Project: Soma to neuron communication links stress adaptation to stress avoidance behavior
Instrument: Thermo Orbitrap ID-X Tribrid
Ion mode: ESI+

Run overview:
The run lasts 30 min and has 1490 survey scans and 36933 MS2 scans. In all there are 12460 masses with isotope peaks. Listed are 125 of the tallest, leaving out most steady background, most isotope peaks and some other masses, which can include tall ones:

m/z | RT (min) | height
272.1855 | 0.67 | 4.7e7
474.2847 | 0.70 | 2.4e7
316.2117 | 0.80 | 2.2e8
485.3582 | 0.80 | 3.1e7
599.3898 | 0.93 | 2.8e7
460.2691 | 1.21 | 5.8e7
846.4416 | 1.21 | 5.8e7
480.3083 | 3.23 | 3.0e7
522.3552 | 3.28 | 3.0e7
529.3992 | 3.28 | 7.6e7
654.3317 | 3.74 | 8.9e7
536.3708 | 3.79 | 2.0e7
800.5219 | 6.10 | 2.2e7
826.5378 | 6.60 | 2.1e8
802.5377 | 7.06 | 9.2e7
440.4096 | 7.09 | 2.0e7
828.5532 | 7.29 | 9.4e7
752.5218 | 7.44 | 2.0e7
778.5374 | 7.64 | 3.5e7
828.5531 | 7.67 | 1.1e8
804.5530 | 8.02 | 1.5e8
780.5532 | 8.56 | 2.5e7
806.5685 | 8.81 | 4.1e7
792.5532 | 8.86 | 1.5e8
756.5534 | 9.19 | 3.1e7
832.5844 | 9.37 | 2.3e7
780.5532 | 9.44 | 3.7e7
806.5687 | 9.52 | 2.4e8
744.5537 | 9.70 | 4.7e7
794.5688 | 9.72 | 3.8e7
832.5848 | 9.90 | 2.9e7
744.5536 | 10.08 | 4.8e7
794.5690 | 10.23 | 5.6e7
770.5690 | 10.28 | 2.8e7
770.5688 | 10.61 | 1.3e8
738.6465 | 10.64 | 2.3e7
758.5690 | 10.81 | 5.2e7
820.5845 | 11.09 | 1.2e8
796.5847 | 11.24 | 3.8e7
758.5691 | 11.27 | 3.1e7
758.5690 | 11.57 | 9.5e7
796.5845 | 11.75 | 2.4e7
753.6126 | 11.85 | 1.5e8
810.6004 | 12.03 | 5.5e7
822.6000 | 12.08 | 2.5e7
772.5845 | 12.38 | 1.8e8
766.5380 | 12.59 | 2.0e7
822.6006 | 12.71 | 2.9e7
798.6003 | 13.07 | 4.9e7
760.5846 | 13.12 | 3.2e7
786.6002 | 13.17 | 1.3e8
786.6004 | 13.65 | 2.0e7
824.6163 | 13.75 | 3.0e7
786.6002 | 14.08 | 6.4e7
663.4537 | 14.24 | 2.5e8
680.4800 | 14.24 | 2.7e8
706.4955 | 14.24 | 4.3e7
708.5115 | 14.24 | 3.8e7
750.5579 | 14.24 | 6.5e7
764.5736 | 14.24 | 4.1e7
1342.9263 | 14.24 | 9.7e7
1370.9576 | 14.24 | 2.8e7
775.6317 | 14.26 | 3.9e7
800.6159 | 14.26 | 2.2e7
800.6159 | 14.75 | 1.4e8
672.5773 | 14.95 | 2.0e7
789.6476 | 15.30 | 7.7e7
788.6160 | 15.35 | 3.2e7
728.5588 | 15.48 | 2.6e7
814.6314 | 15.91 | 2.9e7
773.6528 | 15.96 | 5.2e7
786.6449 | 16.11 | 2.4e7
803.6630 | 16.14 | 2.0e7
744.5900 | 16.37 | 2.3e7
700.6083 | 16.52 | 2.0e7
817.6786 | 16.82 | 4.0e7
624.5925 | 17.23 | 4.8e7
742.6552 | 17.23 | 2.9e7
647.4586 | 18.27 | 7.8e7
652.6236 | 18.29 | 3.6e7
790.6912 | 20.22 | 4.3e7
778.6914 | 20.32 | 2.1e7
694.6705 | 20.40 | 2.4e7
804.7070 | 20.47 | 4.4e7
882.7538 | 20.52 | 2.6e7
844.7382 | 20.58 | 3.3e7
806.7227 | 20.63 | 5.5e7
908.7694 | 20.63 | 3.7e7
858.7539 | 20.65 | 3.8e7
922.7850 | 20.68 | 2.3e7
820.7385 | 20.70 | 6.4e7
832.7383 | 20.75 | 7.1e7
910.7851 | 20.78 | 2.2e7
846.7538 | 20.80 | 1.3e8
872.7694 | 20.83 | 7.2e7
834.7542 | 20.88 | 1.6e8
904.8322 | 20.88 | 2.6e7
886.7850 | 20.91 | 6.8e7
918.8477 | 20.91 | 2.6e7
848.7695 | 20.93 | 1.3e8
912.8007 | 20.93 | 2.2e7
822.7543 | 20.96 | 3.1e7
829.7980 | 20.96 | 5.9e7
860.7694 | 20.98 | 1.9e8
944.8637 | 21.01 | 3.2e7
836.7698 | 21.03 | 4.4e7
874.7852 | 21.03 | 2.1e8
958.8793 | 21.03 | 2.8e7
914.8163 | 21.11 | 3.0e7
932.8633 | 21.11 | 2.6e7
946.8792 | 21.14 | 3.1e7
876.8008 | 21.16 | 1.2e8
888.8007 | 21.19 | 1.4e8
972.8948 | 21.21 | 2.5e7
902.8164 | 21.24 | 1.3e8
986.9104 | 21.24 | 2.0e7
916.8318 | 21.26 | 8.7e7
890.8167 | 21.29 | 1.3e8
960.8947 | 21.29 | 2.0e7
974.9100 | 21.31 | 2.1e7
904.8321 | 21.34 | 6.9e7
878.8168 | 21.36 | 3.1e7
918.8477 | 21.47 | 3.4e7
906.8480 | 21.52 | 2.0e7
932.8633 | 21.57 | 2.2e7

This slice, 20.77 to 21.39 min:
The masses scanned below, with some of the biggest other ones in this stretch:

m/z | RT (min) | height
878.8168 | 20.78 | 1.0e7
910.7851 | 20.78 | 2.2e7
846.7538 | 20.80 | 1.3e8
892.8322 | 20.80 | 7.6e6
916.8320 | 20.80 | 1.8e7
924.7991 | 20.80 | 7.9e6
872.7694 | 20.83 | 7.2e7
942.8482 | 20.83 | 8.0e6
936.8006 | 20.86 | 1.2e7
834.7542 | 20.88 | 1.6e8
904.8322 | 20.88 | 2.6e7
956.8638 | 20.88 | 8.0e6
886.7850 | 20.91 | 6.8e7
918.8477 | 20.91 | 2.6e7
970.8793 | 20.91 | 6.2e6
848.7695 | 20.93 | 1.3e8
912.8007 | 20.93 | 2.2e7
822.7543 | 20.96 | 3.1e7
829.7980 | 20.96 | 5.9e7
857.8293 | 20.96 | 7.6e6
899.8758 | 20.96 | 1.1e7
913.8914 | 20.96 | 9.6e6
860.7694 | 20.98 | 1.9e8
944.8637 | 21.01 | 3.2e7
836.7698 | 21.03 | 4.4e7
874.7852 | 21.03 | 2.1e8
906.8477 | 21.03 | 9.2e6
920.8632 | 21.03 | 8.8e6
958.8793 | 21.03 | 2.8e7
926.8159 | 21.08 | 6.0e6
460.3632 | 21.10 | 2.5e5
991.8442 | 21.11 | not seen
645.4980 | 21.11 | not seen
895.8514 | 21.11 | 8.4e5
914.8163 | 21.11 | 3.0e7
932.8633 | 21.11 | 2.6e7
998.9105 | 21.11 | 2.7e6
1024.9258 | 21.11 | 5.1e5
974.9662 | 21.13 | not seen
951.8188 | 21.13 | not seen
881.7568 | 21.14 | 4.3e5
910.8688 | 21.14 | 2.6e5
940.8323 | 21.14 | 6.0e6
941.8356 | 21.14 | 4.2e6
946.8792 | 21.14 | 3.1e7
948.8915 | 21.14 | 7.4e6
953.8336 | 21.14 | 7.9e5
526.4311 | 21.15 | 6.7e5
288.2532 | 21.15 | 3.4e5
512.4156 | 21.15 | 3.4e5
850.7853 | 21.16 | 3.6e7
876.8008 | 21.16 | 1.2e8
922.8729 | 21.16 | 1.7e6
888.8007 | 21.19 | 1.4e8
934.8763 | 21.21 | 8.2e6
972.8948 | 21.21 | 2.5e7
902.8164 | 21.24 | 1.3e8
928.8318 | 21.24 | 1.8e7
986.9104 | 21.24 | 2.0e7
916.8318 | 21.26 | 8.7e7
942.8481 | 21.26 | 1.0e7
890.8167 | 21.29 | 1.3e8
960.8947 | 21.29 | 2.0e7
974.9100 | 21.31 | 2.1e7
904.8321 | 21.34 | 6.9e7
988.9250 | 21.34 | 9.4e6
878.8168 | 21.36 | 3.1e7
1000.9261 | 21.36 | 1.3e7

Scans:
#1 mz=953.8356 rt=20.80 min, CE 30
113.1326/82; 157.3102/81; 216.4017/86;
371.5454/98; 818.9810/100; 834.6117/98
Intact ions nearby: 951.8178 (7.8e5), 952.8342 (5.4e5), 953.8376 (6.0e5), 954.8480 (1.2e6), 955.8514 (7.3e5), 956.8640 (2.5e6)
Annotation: Ion formula C61H110NO6+; adduct and structure open. The selected precursor is its M+1 isotope peak.

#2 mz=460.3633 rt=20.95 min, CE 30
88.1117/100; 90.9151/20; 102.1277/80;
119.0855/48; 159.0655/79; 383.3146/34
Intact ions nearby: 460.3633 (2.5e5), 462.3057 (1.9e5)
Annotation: Ion formula C25H50NO6+; adduct and structure open. Confidence 0.96.
Annotated peaks:
- 119.0855 C9H11+
- 159.0655 C7H11O4+
- 383.3146 C23H43O4+

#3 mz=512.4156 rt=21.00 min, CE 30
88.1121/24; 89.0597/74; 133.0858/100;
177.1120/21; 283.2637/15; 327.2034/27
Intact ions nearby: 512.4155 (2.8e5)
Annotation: Ion formula C26H58NO8+; adduct and structure open. Confidence 0.99. Likely class: Organooxygen compounds.
Annotated peaks:
- 89.0597 C4H9O2+
- 133.0858 C6H13O3+
- 177.1120 C8H17O4+

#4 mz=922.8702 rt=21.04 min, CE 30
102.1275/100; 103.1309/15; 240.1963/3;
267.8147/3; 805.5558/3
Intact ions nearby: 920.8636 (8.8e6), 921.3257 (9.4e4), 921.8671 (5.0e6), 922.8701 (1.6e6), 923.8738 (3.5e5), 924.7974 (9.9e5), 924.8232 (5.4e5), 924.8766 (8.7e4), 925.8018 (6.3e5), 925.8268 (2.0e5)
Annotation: Best ion formula, uncertain: C58H114NO6+. The selected precursor is its M+2 isotope peak. Confidence 0.88.

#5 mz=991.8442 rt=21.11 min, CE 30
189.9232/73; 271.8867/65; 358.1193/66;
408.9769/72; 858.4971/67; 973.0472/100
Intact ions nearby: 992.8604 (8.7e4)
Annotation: Best ion formula, uncertain: C63H111N2O6+. This ion alone may not settle the call. Much of the strong signal is not assigned to this ion.

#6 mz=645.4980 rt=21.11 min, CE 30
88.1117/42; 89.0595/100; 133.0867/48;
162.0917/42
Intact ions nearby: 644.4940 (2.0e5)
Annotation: Ion formula C32H70NO11+; adduct and structure open. The selected precursor is its M+1 isotope peak. Confidence 0.93.

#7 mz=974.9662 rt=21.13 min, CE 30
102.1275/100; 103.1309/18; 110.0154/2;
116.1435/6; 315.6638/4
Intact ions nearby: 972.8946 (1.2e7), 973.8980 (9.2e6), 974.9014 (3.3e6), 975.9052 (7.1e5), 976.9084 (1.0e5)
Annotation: Low-mass fragments fit 116.1435 C7H18N+, 102.1275 C6H16N+.

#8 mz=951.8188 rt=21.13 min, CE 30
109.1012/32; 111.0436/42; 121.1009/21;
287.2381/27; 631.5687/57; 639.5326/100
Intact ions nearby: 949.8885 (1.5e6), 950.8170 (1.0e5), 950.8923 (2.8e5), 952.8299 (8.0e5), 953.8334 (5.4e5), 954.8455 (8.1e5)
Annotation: Best ion formula, uncertain: C61H108NO6+. Confidence 0.87. Likely class: Glycerolipids. The selected precursor is its M+1 isotope peak.

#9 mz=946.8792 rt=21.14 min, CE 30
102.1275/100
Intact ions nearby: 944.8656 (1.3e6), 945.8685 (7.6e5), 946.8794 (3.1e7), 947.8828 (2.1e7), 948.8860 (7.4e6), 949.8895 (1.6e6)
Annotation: Best ion formula, uncertain: C60H116NO6+. Confidence 0.72.

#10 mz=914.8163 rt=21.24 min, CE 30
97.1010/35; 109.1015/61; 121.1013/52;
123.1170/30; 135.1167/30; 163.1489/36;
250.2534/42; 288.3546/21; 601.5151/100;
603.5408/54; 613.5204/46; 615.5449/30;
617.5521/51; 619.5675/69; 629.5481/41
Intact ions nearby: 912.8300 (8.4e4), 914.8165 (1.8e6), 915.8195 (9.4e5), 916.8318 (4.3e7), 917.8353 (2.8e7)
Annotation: Ion formula C58H108NO6+; adduct and structure open.

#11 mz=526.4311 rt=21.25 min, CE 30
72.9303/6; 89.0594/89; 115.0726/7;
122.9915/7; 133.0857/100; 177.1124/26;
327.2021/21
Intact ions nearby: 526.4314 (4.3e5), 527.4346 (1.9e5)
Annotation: C27H60NO8+; most likely C27H56O8 as [M+NH4]+. No structure assigned. Confidence 0.97. Likely class: Organooxygen compounds.
Structure candidates for C27H56O8 [M+NH4]+, most likely first:
- CCCCCCCCCCCCCOCCOCCOCCOCCOCCOCCOCCO: 0.19
- CCCCCCCCCCCC(C)OCCOCCOCCOCCOCCOCCOCCO (in silico): 0.10
- none of these: 0.71

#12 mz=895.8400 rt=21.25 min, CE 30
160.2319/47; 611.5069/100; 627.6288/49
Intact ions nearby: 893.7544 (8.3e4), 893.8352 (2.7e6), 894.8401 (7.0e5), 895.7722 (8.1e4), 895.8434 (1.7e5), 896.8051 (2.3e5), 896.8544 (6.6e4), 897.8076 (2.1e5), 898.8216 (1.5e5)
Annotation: Best ion formula, uncertain: C55H111N2O6+. This ion alone may not settle the call.

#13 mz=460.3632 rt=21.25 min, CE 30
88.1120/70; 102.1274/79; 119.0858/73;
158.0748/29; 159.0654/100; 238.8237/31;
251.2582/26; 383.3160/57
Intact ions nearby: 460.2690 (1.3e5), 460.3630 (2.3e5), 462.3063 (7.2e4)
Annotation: Ion formula C25H50NO6+; adduct and structure open. Confidence 0.96.
Annotated peaks:
- 119.0858 C9H11+
- 159.0654 C7H11O4+
- 383.3160 C23H43O4+

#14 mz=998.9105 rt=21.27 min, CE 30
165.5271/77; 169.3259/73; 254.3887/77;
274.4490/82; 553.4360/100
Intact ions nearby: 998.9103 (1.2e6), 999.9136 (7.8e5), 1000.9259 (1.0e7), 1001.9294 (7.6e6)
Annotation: Best ion formula, uncertain: C64H120NO6+. This scan alone may not settle the call. Much of the strong signal is not assigned to this ion.

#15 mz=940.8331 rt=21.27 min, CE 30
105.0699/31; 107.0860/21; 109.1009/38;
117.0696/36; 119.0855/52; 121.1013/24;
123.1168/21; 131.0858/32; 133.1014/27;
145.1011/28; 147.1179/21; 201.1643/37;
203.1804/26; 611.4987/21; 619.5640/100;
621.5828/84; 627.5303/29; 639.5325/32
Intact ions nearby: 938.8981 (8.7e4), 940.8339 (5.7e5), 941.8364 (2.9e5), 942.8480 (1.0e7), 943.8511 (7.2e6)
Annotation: Ion formula C60H110NO6+; adduct and structure open. Confidence 1.00. Likely class: Glycerolipids.
Annotated peaks:
- 105.0699 C8H9+
- 107.0860 C8H11+
- 109.1009 C8H13+
- 117.0696 C9H9+
- 119.0855 C9H11+
- 121.1013 C9H13+
- 123.1168 C9H15+
- 131.0858 C10H11+
- 133.1014 C10H13+
- 145.1011 C11H13+
- 201.1643 C15H21+
- 619.5640 C40H75O4+
- 621.5828 C43H75NO+•
- 639.5325 C42H71O4+

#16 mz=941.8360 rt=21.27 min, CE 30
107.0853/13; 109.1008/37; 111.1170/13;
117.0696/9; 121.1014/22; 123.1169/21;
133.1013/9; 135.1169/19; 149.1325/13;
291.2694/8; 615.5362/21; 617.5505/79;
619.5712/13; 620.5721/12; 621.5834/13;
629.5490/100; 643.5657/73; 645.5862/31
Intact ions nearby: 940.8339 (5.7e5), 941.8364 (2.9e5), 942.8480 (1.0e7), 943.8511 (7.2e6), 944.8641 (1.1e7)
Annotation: Best ion formula, uncertain: C60H110NO6+.

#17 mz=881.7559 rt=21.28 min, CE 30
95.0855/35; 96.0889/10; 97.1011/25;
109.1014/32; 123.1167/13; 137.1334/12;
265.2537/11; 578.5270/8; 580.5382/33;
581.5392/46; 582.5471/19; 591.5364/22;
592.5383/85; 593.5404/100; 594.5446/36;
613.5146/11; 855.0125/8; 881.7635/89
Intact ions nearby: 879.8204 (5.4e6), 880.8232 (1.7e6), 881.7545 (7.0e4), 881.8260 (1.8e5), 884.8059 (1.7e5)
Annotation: Low-mass fragments fit 123.1167 C9H15+, 109.1014 C8H13+, 97.1011 C7H13+, 95.0855 C7H11+. The spectrum may be mixed.

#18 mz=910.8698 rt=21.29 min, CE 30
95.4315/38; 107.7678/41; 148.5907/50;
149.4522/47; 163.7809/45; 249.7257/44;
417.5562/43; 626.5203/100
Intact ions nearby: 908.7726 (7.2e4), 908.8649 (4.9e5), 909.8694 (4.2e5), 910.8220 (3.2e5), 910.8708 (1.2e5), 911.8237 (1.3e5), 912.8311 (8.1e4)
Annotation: Best ion formula, uncertain: C57H114NO6+. The selected precursor is its M+2 isotope peak. The spectrum may be mixed.

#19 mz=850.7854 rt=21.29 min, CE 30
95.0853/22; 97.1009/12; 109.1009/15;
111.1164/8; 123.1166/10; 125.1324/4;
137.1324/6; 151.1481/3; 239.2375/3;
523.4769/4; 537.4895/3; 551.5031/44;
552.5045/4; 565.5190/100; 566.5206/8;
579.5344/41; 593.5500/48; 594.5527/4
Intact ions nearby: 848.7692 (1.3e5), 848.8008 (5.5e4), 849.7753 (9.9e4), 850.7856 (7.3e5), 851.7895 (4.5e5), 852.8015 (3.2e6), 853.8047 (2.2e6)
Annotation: C53H104NO6+; most likely C53H100O6 as [M+NH4]+. No structure assigned. Confidence 0.96. Likely class: Glycerolipids.
Annotated peaks:
- 95.0853 C7H11+
- 97.1009 C7H13+
- 109.1009 C8H13+
- 111.1164 C8H15+
- 123.1166 C9H15+
- 137.1324 C10H17+
- 551.5031 C35H67O4+
- 565.5190 C36H69O4+
- 579.5344 C37H71O4+
- 593.5500 C38H73O4+

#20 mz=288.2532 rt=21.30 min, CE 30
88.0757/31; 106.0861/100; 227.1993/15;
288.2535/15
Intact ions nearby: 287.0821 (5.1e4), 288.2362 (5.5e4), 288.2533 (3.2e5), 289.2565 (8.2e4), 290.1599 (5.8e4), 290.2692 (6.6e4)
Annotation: Lauryl diethanolamide, CCCCCCCCCCCC(=O)N(CCO)CCO or a close isomer (C16H33NO3, [M+H]+). Confidence 0.99. Likely class: Fatty Acyls.
Structure candidates for C16H33NO3 [M+H]+, most likely first:
- Lauryl diethanolamide, CCCCCCCCCCCC(=O)N(CCO)CCO: 0.16
- none of these: 0.84
Annotated peaks:
- 88.0757 C4H10NO+
- 106.0861 C4H12NO2+
- 227.1993 C14H27O2+
- 288.2535 C16H34NO3+ precursor

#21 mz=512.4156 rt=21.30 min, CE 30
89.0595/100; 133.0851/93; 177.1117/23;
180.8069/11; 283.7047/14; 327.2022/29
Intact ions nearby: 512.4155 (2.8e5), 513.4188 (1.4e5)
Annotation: C26H58NO8+; most likely C26H54O8 as [M+NH4]+. No structure assigned. Confidence 0.96. Likely class: Organooxygen compounds.
Annotated peaks:
- 89.0595 C4H9O2+
- 133.0851 C6H13O3+
- 177.1117 C8H17O4+

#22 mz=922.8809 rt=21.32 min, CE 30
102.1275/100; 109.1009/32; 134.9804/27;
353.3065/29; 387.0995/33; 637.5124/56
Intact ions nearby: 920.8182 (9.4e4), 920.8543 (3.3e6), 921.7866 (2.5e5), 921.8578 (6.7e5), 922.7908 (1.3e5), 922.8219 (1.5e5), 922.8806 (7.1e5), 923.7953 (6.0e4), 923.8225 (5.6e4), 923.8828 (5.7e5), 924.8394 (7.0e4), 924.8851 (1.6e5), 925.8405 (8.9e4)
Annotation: Best ion formula, uncertain: C58H116NO6+. This scan alone may not settle the call. Confidence 0.74.
Annotated peaks:
- 109.1009 C8H13+
- 353.3065 C25H39N+•

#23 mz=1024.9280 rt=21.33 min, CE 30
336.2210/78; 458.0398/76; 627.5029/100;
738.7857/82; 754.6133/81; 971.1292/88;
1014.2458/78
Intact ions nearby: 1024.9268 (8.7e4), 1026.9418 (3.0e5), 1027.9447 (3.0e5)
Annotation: Best ion formula, uncertain: C66H122NO6+. This scan alone may not settle the call.

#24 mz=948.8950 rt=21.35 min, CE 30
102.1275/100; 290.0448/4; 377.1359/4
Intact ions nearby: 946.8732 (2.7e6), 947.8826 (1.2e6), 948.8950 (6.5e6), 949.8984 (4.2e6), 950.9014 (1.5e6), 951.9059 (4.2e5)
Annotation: Ion formula C60H118NO6+; adduct and structure open. Confidence 0.95. Likely class: Glycerolipids.

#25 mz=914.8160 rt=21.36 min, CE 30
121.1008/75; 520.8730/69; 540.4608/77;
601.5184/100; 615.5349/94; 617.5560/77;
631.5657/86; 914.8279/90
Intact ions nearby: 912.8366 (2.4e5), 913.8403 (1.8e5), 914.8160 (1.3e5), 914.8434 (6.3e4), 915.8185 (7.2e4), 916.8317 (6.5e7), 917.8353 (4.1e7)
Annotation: Ion formula C58H108NO6+; adduct and structure open. Confidence 0.99. Likely class: Glycerolipids.
Annotated peaks:
- 121.1008 C9H13+
- 540.4608 C32H62NO5+
- 601.5184 C39H69O4+
- 615.5349 C40H71O4+
- 631.5657 C41H75O4+

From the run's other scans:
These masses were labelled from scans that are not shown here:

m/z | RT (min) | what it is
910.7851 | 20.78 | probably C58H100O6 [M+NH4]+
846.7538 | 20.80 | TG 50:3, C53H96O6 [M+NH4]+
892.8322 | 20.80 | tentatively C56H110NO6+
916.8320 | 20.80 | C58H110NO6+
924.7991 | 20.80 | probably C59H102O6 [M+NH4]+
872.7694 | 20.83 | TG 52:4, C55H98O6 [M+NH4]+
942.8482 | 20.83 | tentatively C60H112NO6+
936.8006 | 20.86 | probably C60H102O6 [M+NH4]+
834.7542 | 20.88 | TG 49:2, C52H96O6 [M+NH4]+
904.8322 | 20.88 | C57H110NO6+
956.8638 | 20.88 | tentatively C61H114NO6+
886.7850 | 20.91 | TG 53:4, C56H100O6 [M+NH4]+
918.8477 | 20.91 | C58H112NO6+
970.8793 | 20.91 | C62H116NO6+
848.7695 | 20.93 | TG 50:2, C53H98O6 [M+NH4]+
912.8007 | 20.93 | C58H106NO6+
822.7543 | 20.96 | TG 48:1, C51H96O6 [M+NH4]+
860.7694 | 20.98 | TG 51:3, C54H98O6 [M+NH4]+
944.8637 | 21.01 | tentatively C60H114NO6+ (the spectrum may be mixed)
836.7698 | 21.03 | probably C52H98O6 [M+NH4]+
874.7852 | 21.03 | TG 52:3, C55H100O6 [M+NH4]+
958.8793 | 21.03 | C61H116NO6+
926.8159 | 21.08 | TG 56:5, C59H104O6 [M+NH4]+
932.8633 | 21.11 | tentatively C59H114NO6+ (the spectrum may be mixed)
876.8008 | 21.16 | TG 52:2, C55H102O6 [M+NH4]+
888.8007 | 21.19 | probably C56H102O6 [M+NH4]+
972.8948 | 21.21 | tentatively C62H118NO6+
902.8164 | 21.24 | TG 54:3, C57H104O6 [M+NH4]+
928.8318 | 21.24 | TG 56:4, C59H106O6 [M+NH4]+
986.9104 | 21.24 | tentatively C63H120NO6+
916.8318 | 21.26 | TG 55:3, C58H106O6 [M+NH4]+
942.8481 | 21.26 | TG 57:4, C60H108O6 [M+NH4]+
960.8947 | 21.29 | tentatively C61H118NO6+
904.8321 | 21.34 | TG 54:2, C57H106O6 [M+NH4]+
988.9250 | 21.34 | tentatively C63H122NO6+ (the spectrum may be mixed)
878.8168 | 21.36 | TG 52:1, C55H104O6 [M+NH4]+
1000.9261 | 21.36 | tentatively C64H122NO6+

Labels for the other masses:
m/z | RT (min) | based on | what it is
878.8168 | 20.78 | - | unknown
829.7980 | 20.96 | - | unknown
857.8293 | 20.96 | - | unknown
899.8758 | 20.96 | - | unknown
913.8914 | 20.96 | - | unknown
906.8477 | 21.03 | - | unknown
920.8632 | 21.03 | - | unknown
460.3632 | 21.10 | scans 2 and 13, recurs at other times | C25H50NO6+ (perhaps background, or a peak's tail)
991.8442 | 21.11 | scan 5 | tentatively C63H111N2O6+ (the spectrum may be mixed) (not in the survey scan, so doubtful)
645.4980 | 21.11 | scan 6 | perhaps an isotope peak of C32H70NO11+ (not in the survey scan, so doubtful)
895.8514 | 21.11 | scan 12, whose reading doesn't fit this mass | unknown
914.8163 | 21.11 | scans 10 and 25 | probably C58H108NO6+
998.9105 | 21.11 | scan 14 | tentatively C64H120NO6+ (the spectrum may be mixed)
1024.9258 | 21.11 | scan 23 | tentatively C66H122NO6+
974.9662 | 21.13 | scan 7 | unknown
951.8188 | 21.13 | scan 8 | perhaps an isotope peak of C61H108NO6+ (not in the survey scan, so doubtful)
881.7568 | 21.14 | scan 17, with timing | probably [M+Na]+ of the molecule that gives 876.8008 (TG 52:2)
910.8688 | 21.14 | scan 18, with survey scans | probably an isotope peak of 909.8657
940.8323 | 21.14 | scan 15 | C60H110NO6+
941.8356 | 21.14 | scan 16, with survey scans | probably an isotope peak of 940.8323
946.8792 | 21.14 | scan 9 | tentatively C60H116NO6+
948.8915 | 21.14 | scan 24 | C60H118NO6+
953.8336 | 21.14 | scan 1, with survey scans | probably an isotope peak of 952.8294
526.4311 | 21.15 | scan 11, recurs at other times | probably C27H56O8 [M+NH4]+ (perhaps background, or a peak's tail)
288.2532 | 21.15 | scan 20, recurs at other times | Lauryl diethanolamide or an isomer, C16H33NO3 [M+H]+, usually a lab contaminant (perhaps background, or a peak's tail)
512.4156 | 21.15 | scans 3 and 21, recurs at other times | probably C26H54O8 [M+NH4]+ (perhaps background, or a peak's tail)
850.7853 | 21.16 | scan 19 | probably C53H100O6 [M+NH4]+
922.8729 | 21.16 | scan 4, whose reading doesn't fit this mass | unknown
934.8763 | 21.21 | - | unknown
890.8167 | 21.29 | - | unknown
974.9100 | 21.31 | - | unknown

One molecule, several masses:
- At 21.16 min, 2 masses probably come from one molecule, TG 52:2 (C55H102O6): 876.8008 [M+NH4]+ and 881.7568 [M+Na]+.